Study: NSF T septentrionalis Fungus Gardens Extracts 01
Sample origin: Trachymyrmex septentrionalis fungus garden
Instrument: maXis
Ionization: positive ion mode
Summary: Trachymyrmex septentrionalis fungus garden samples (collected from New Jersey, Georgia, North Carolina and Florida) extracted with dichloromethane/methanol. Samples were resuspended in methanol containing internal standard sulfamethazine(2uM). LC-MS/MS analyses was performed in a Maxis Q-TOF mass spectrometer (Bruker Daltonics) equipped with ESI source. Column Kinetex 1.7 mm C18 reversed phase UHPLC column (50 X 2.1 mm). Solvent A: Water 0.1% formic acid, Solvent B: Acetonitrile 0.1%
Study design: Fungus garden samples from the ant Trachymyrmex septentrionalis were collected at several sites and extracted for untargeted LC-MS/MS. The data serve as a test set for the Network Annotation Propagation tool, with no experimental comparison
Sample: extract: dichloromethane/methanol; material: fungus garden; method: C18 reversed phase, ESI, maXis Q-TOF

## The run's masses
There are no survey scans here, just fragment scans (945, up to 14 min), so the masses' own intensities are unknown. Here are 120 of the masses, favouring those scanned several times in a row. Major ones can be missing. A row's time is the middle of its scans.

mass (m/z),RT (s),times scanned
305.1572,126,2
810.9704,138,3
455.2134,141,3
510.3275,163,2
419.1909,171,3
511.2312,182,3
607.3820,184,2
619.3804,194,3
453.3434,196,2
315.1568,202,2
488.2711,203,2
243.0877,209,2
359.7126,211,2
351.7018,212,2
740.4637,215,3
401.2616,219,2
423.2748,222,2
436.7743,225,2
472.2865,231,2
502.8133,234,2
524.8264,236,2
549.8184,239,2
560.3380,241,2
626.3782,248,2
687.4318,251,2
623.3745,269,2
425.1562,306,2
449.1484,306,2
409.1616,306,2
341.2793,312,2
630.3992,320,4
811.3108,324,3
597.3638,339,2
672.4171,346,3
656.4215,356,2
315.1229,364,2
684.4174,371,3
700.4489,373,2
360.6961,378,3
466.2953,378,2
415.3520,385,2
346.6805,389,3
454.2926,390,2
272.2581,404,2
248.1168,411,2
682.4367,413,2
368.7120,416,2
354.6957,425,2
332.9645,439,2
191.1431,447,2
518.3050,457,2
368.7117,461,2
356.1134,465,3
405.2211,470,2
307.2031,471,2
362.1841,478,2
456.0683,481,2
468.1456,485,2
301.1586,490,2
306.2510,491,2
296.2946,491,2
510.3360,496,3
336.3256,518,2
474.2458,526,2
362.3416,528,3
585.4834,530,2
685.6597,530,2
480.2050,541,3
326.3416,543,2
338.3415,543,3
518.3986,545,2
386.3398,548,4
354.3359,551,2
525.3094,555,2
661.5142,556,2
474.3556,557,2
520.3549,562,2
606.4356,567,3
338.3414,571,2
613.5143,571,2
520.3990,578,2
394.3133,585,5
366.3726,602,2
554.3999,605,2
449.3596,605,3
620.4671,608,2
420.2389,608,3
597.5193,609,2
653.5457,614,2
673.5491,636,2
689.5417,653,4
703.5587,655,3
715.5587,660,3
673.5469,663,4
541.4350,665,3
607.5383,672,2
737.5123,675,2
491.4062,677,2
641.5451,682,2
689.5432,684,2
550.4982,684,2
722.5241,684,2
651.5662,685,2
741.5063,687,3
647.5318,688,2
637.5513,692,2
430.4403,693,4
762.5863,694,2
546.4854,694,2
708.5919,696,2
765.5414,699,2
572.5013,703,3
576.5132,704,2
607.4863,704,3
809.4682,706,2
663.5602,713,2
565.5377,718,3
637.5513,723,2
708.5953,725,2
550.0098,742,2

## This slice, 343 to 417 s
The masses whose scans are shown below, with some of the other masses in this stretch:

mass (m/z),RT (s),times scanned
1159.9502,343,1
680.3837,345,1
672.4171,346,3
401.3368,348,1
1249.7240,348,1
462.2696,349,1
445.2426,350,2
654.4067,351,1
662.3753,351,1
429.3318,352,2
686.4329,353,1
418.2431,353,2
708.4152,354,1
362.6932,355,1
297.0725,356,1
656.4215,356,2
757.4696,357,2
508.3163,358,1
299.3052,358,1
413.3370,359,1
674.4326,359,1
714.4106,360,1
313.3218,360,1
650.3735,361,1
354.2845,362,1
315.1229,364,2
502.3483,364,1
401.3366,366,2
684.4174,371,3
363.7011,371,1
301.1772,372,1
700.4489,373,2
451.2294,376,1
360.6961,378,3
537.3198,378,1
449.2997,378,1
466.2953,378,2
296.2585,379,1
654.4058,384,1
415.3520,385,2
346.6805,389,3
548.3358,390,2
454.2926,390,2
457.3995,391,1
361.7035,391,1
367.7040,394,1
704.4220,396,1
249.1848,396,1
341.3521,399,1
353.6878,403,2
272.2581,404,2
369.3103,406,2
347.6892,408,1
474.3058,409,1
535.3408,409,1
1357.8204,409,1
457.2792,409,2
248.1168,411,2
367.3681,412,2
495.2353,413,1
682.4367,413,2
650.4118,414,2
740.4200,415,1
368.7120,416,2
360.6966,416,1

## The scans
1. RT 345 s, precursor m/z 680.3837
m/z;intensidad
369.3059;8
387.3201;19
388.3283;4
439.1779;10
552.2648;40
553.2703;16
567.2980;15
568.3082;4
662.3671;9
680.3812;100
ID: Best ion formula, uncertain: C31H55N5NaO10+. (p = 0.79).
Peak assignments:
- m/z 439.1779 C17H28N4NaO8+
- m/z 567.2980 C25H44N4NaO9+
- m/z 680.3812 C31H55N5NaO10+ precursor

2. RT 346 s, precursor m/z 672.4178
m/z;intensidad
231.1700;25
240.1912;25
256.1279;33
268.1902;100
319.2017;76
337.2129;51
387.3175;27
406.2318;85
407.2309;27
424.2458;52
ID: Best ion formula, uncertain: C32H58N5O10+. Another ion of the same compound would help confirm this. (p = 0.84).
Peak assignments:
- m/z 231.1700 C11H23N2O3+
- m/z 256.1279 C11H18N3O4+
- m/z 268.1902 C15H26NO3+
- m/z 319.2017 C18H27N2O3+
- m/z 337.2129 C18H29N2O4+
- m/z 406.2318 C21H32N3O5+
- m/z 407.2309 C22H33NO6+•

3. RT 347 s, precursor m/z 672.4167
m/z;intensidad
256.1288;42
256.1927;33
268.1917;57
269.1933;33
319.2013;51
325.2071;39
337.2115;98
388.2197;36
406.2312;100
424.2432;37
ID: Best ion formula, uncertain: C32H58N5O10+. Another ion of the same compound would help confirm this. (p = 0.84).
Peak assignments:
- m/z 256.1288 C11H18N3O4+
- m/z 256.1927 C17H24N2+•
- m/z 268.1917 C15H26NO3+
- m/z 319.2013 C18H27N2O3+
- m/z 325.2071 C12H29N4O6+
- m/z 337.2115 C18H29N2O4+
- m/z 388.2197 C16H30N5O6+
- m/z 424.2432 C21H34N3O6+

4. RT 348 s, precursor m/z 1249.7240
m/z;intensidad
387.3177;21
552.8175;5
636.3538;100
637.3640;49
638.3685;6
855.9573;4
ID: Best ion formula, uncertain: C58H102N10NaO18+. Another ion of the same compound would help confirm this. Much of the strong signal is not assigned to this ion.

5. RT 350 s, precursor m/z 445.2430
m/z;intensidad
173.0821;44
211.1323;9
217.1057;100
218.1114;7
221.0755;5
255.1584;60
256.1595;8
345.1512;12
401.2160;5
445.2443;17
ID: Ion formula C22H37O9+; adduct and structure open. Another ion of the same compound would help confirm this.

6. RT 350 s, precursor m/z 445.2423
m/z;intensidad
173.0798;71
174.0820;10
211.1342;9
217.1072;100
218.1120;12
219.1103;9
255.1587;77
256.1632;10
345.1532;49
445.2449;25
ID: Ion formula C22H37O9+; adduct and structure open. Another ion of the same compound would help confirm this. (p = 0.90).
Peak assignments:
- m/z 173.0798 C8H13O4+
- m/z 217.1072 C10H17O5+
- m/z 255.1587 C14H23O4+
- m/z 345.1532 C16H25O8+
- m/z 445.2449 C22H37O9+ precursor

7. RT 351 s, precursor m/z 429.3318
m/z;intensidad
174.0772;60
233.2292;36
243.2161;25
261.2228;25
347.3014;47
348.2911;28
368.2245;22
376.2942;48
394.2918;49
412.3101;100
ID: Best ion formula, uncertain: C23H45N2O5+.

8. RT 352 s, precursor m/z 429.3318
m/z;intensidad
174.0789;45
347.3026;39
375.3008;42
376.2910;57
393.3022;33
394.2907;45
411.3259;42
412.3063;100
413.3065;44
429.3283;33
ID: Best ion formula, uncertain: C23H45N2O5+.

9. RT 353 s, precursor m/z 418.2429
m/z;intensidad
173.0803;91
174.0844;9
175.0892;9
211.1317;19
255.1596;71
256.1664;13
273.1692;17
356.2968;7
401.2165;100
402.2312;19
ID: C20H36NO8+; most likely C20H32O8 as [M+NH4]+. No structure assigned. (p = 0.86).
Peak assignments:
- m/z 173.0803 C8H13O4+
- m/z 211.1317 C12H19O3+
- m/z 255.1596 C14H23O4+
- m/z 273.1692 C14H25O5+
- m/z 401.2165 C20H33O8+ (NH3 lost)

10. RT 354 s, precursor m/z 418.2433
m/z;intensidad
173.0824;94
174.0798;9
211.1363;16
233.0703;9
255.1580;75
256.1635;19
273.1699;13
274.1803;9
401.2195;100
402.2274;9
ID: Best ion formula, uncertain: C20H36NO8+. A better scan would help confirm this. (p = 0.81).
Peak assignments:
- m/z 173.0824 C11H11NO+•
- m/z 211.1363 C15H17N+•
- m/z 255.1580 C14H23O4+
- m/z 273.1699 C14H25O5+
- m/z 274.1803 C17H24NO2+

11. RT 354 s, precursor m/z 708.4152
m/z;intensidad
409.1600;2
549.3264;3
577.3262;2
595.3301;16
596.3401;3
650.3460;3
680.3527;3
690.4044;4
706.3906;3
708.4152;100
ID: Ion C44H55FN3O4+; neutral C44H54FN3O4, RDBE 19; structure open.
Peak assignments:
- m/z 409.1600 C28H22FO2+
- m/z 549.3264 C37H42FN2O+
- m/z 577.3262 C43H42F+
- m/z 690.4044 C44H53FN3O3+ (H2O lost)
- m/z 708.4152 C44H55FN3O4+ precursor

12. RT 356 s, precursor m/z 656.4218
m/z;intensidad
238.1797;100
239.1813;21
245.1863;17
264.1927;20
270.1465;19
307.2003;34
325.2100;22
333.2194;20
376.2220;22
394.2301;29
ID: Best ion formula, uncertain: C32H58N5O9+. A better scan would help confirm this. (p = 0.61).
Ranked candidates for C32H57N5O9 [M+H]+:
- Stephensiolide G, CCCCCCCCCCCC(=O)NC1C(=O)NC(CO)C(=O)NC(CO)C(=O)NC(C(C)C)C(=O)NC(C(C)C)C(=O)OC1C, p=10%
- something else, p=90%
Peak assignments:
- m/z 238.1797 C14H24NO2+
- m/z 245.1863 C12H25N2O3+
- m/z 307.2003 C17H27N2O3+
- m/z 376.2220 C20H30N3O4+
- m/z 394.2301 C15H32N5O7+

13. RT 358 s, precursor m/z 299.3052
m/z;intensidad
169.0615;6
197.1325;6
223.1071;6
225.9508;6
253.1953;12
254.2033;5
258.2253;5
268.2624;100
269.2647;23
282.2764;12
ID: C18H39N2O+; most likely C18H38N2O as [M+H]+. No structure assigned. A better scan would help confirm this. (p = 0.74).
Peak assignments:
- m/z 268.2624 C17H34NO+ (CH5N lost)

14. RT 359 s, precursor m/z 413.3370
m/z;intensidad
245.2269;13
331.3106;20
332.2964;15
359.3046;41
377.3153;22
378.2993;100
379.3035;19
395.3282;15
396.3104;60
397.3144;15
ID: Ion formula C23H45N2O4+; adduct and structure open. (p = 1.00). Likely class: Carboxylic acids and derivatives.
Peak assignments:
- m/z 331.3106 C22H39N2+
- m/z 359.3046 C23H39N2O+ (3 H2O lost)
- m/z 377.3153 C23H41N2O2+ (2 H2O lost)
- m/z 378.2993 C23H40NO3+ (H2O + NH3 lost)
- m/z 395.3282 C23H43N2O3+ (H2O lost)
- m/z 396.3104 C23H42NO4+ (NH3 lost)

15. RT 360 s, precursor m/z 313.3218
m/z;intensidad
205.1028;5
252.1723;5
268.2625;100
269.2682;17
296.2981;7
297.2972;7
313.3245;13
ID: C19H41N2O+; most likely C19H40N2O as [M+H]+. No structure assigned. A better scan would help confirm this. (p = 0.83).
Ranked candidates for C19H40N2O [M+H]+:
- N-[3-(dimethylamino)propyl]tetradecanamide, CCCCCCCCCCCCCC(=O)NCCCN(C)C, p=38%
- something else, p=62%
Peak assignments:
- m/z 268.2625 C17H34NO+ (C2H7N lost)
- m/z 313.3245 C19H41N2O+ precursor

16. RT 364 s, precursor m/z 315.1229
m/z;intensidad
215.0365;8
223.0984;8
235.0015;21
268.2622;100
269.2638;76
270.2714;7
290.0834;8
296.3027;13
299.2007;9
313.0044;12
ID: Best ion formula, uncertain: C18H19O5+. A better scan would help confirm this. Much of the strong signal is not assigned to this ion.

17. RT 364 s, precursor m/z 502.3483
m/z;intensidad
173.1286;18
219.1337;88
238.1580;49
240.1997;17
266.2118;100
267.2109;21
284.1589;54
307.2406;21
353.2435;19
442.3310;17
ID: Best ion formula, uncertain: C25H48N3O7+. (p = 0.78).
Peak assignments:
- m/z 173.1286 C8H17N2O2+
- m/z 219.1337 C9H19N2O4+
- m/z 238.1580 C17H20N+
- m/z 266.2118 C16H28NO2+
- m/z 267.2109 C20H27+
- m/z 284.1589 C13H22N3O4+
- m/z 307.2406 C23H31+
- m/z 353.2435 C19H33N2O4+

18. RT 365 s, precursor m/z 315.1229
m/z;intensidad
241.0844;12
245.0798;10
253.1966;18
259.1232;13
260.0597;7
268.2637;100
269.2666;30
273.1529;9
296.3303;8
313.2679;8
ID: Best ion formula, uncertain: C18H19O5+. A better scan would help confirm this. Much of the strong signal is not assigned to this ion.

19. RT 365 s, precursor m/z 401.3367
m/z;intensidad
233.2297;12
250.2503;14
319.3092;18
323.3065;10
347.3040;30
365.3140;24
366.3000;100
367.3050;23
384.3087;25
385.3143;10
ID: Formula candidates: C22H45N2O4+ 0.93. The first would be C22H44N2O4 as [M+H]+. Under C22H45N2O4+: assigned ions: 384.3087 C22H42NO4+, 366.3000 C22H40NO3+, 347.3040 C22H39N2O+, 323.3065 C20H39N2O+, 319.3092 C21H39N2+. Neutral losses: H2O + NH3 to 366.3000, 3 H2O to 347.3040.

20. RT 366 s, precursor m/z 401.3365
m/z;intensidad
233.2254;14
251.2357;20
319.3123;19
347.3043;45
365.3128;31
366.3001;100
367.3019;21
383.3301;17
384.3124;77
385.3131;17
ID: Neutral losses: H2O + NH3 to 366.3001, 3 H2O to 347.3043.

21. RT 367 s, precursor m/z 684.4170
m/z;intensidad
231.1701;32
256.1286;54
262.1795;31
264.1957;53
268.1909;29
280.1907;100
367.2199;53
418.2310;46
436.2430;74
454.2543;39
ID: Unassigned.

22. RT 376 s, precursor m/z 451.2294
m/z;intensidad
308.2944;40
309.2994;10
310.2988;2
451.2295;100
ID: Best ion formula, uncertain: C22H36NaO8+. Another ion of the same compound would help confirm this.

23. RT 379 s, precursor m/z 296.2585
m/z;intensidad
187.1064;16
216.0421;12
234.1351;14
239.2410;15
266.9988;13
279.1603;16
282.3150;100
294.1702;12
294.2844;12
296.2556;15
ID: Best ion formula, uncertain: C18H34NO2+. Much of the strong signal is not assigned to this ion.

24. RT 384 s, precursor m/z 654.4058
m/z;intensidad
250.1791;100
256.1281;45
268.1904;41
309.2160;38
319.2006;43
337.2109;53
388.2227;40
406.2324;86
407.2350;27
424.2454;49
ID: Best ion formula, uncertain: C32H56N5O9+. A better scan would help confirm this. (p = 0.72).
Ranked candidates for C32H55N5O9 [M+H]+:
- Stephensiolide E, CCCCCCC=CCCCC(=O)NC1C(=O)NC(CO)C(=O)NC(CO)C(=O)NC(C(C)C)C(=O)NC(C(C)C)C(=O)OC1C, p=24%
- something else, p=76%
Peak assignments:
- m/z 250.1791 C15H24NO2+
- m/z 256.1281 C11H18N3O4+
- m/z 268.1904 C15H26NO3+
- m/z 309.2160 C17H29N2O3+
- m/z 319.2006 C18H27N2O3+
- m/z 337.2109 C18H29N2O4+
- m/z 388.2227 C21H30N3O4+
- m/z 406.2324 C21H32N3O5+

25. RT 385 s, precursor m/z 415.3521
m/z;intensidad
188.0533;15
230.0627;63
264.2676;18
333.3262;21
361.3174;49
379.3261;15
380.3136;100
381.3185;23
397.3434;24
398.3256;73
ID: Best ion formula, uncertain: C23H47N2O4+.

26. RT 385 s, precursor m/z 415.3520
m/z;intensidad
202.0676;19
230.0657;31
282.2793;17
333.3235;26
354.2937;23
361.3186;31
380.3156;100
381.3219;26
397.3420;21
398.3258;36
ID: Best ion formula, uncertain: C23H47N2O4+. (p = 0.81).
Peak assignments:
- m/z 282.2793 C18H36NO+
- m/z 380.3156 C23H42NO3+ (H2O + NH3 lost)
- m/z 397.3420 C23H45N2O3+ (H2O lost)
- m/z 398.3258 C23H44NO4+ (NH3 lost)

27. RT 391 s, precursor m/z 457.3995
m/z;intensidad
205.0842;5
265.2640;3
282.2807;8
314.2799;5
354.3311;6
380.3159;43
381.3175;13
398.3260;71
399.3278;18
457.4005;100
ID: Formula candidates: C26H53N2O4+ 0.31. Neutral losses: C3H9N to 398.3260.

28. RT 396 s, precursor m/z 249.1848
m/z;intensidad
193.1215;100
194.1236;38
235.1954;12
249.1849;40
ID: C16H25O2+; most likely C16H24O2 as [M+H]+. No structure assigned. (p = 0.74).
Peak assignments:
- m/z 193.1215 C12H17O2+ (C4H8 lost)
- m/z 249.1849 C16H25O2+ precursor

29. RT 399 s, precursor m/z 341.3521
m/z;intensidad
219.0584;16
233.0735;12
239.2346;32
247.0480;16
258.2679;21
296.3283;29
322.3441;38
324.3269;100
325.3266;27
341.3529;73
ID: C21H45N2O+; most likely C21H44N2O as [M+H]+. No structure assigned.

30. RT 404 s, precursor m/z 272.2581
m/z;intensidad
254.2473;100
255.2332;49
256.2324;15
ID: Best ion formula, uncertain: C16H34NO2+. A better scan would help confirm this. (p = 0.78).
Peak assignments:
- m/z 254.2473 C16H32NO+ (H2O lost)

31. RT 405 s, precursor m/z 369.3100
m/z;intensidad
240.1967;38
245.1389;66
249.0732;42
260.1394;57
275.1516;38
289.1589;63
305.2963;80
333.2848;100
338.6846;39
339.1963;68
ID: Best ion formula, uncertain: C21H41N2O3+. A better scan would help confirm this. Much of the strong signal is not assigned to this ion.

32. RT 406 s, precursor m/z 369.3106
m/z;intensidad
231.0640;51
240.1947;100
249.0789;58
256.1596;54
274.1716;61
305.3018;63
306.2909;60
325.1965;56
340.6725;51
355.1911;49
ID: Best ion formula, uncertain: C21H41N2O3+. A better scan would help confirm this. Much of the strong signal is not assigned to this ion.

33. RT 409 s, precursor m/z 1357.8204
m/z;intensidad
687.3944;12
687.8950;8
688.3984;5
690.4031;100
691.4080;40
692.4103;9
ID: Best ion formula, uncertain: C66H114N10NaO18+. Another ion of the same compound would help confirm this. Much of the strong signal is not assigned to this ion.

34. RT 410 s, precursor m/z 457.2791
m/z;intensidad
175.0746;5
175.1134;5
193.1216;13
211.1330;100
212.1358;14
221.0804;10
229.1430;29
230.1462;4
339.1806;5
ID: Ion formula C24H41O8+; adduct and structure open. (p = 0.97).
Peak assignments:
- m/z 175.0746 C11H11O2+
- m/z 193.1216 C12H17O2+
- m/z 211.1330 C12H19O3+
- m/z 221.0804 C12H13O4+
- m/z 229.1430 C12H21O4+
- m/z 339.1806 C18H27O6+

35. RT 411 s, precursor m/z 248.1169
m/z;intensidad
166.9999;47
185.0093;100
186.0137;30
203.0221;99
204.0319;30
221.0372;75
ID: Best ion formula, uncertain: C10H19ClN3O2+. A better scan would help confirm this. Much of the strong signal is not assigned to this ion.

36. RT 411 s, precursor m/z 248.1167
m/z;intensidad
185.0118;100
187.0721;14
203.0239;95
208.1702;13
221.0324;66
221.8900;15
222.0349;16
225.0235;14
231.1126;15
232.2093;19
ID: Likely metal adduct ion. (p = 0.53)

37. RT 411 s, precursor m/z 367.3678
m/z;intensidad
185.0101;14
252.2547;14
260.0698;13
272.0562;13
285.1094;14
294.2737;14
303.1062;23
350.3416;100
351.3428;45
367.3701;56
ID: Tentatively the lipid FA 19:1 amide of putrescine (C23H46N2O, [M+H]+). Much of the strong signal is not assigned to this ion.

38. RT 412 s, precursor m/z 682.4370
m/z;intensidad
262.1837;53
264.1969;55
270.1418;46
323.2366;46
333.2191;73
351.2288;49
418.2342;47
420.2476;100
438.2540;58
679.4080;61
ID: C34H60N5O9+; most likely C34H59N5O9 as [M+H]+. No structure assigned. (p = 0.90). Likely class: Peptidomimetics. A better scan would help confirm this.
Peak assignments:
- m/z 323.2366 C23H31O+
- m/z 333.2191 C22H27N3+•
- m/z 351.2288 C19H31N2O4+
- m/z 418.2342 C22H32N3O5+
- m/z 420.2476 C22H34N3O5+
- m/z 438.2540 C17H36N5O8+

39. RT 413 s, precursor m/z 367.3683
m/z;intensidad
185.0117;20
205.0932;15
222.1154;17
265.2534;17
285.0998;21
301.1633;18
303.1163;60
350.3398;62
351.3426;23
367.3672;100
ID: Best ion formula, uncertain: C23H47N2O+. Much of the strong signal is not assigned to this ion.

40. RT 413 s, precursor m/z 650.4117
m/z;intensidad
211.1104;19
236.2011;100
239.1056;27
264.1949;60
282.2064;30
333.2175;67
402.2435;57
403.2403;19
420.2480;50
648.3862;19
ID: C33H56N5O8+; most likely C33H55N5O8 as [M+H]+. No structure assigned. (p = 0.82).
Peak assignments:
- m/z 211.1104 C13H13N3+•
- m/z 236.2011 C15H26NO+
- m/z 239.1056 C16H15O2+
- m/z 264.1949 C16H26NO2+
- m/z 282.2064 C16H28NO3+
- m/z 333.2175 C19H29N2O3+
- m/z 403.2403 C17H33N5O6+•
- m/z 420.2480 C22H34N3O5+

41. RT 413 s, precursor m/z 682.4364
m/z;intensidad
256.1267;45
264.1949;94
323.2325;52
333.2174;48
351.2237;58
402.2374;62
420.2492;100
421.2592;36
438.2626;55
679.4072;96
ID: C34H60N5O9+; most likely C34H59N5O9 as [M+H]+. No structure assigned. A better scan would help confirm this. (p = 0.83).
Peak assignments:
- m/z 264.1949 C16H26NO2+
- m/z 323.2325 C18H31N2O3+
- m/z 333.2174 C19H29N2O3+
- m/z 351.2237 C14H31N4O6+
- m/z 402.2374 C22H32N3O4+
- m/z 420.2492 C22H34N3O5+
- m/z 421.2592 C24H37O6+
- m/z 438.2626 C24H38O7+•

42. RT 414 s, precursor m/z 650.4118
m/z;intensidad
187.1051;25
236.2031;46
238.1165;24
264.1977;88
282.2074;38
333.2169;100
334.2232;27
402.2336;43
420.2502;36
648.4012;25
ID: Best ion formula, uncertain: C33H56N5O8+. (p = 0.90).
Peak assignments:
- m/z 282.2074 C16H28NO3+
- m/z 333.2169 C19H29N2O3+
- m/z 402.2336 C17H32N5O6+

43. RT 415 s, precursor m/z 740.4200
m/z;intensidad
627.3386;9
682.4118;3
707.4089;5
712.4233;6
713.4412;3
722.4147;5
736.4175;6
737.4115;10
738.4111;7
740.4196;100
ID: Neutral losses: CO to 712.4233.

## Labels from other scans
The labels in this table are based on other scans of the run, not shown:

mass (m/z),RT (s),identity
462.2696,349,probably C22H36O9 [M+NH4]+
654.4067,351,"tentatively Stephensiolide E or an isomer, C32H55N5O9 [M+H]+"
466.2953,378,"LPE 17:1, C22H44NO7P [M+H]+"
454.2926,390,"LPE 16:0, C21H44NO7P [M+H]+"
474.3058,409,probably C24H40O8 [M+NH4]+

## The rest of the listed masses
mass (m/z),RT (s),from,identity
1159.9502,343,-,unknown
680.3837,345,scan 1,tentatively C31H55N5NaO10+
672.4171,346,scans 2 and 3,tentatively C32H58N5O10+
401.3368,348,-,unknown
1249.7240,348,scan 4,tentatively C58H102N10NaO18+ (the spectrum may be mixed)
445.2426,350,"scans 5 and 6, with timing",probably [M+H]+ of the molecule that gives 462.2696 (C22H36O9)
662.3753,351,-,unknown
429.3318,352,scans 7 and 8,tentatively C23H45N2O5+
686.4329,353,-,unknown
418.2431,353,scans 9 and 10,probably C20H32O8 [M+NH4]+
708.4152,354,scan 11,C44H55FN3O4+
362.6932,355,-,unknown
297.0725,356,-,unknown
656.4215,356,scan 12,tentatively C32H58N5O9+
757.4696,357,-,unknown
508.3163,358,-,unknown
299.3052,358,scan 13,probably C18H38N2O [M+H]+
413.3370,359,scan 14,C23H45N2O4+
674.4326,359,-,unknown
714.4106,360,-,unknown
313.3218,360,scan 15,probably C19H40N2O [M+H]+
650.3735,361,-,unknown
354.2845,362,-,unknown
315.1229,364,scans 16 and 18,tentatively C18H19O5+ (the spectrum may be mixed)
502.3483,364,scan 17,tentatively C25H48N3O7+
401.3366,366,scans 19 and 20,unknown
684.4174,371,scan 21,unknown
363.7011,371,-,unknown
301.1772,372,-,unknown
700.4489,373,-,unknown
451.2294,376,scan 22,tentatively C22H36NaO8+
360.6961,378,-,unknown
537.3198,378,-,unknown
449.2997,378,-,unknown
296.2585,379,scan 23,tentatively C18H34NO2+ (the spectrum may be mixed)
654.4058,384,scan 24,tentatively C32H56N5O9+
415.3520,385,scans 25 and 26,tentatively C23H47N2O4+
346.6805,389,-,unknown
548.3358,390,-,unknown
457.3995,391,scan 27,unknown
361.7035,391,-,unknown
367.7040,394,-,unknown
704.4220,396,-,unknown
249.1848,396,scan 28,probably C16H24O2 [M+H]+
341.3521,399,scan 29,probably C21H44N2O [M+H]+
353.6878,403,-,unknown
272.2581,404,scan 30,tentatively C16H34NO2+
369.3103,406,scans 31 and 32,tentatively C21H41N2O3+ (the spectrum may be mixed)
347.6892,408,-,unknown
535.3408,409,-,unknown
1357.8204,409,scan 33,tentatively C66H114N10NaO18+ (the spectrum may be mixed)
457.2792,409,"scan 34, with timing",probably [M+H]+ of the molecule that gives 474.3058 (C24H40O8)
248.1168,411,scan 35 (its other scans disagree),tentatively C10H19ClN3O2+ (the spectrum may be mixed)
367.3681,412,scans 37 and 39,"tentatively FA 19:1 amide of putrescine, C23H46N2O [M+H]+ (the spectrum may be mixed)"
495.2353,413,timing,probably [M+K]+ of the molecule that gives 474.3058 (C24H40O8)
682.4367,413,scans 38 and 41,probably C34H59N5O9 [M+H]+
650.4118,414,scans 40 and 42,probably C33H55N5O8 [M+H]+
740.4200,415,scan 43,unknown
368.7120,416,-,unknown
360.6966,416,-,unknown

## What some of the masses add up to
- At 349 s, 2 masses probably come from one molecule, C22H36O9: 462.2696 [M+NH4]+ and 445.2426 [M+H]+.
- At 409 s, 3 masses probably come from one molecule, C24H40O8: 474.3058 [M+NH4]+, 457.2792 [M+H]+ and 495.2353 [M+K]+.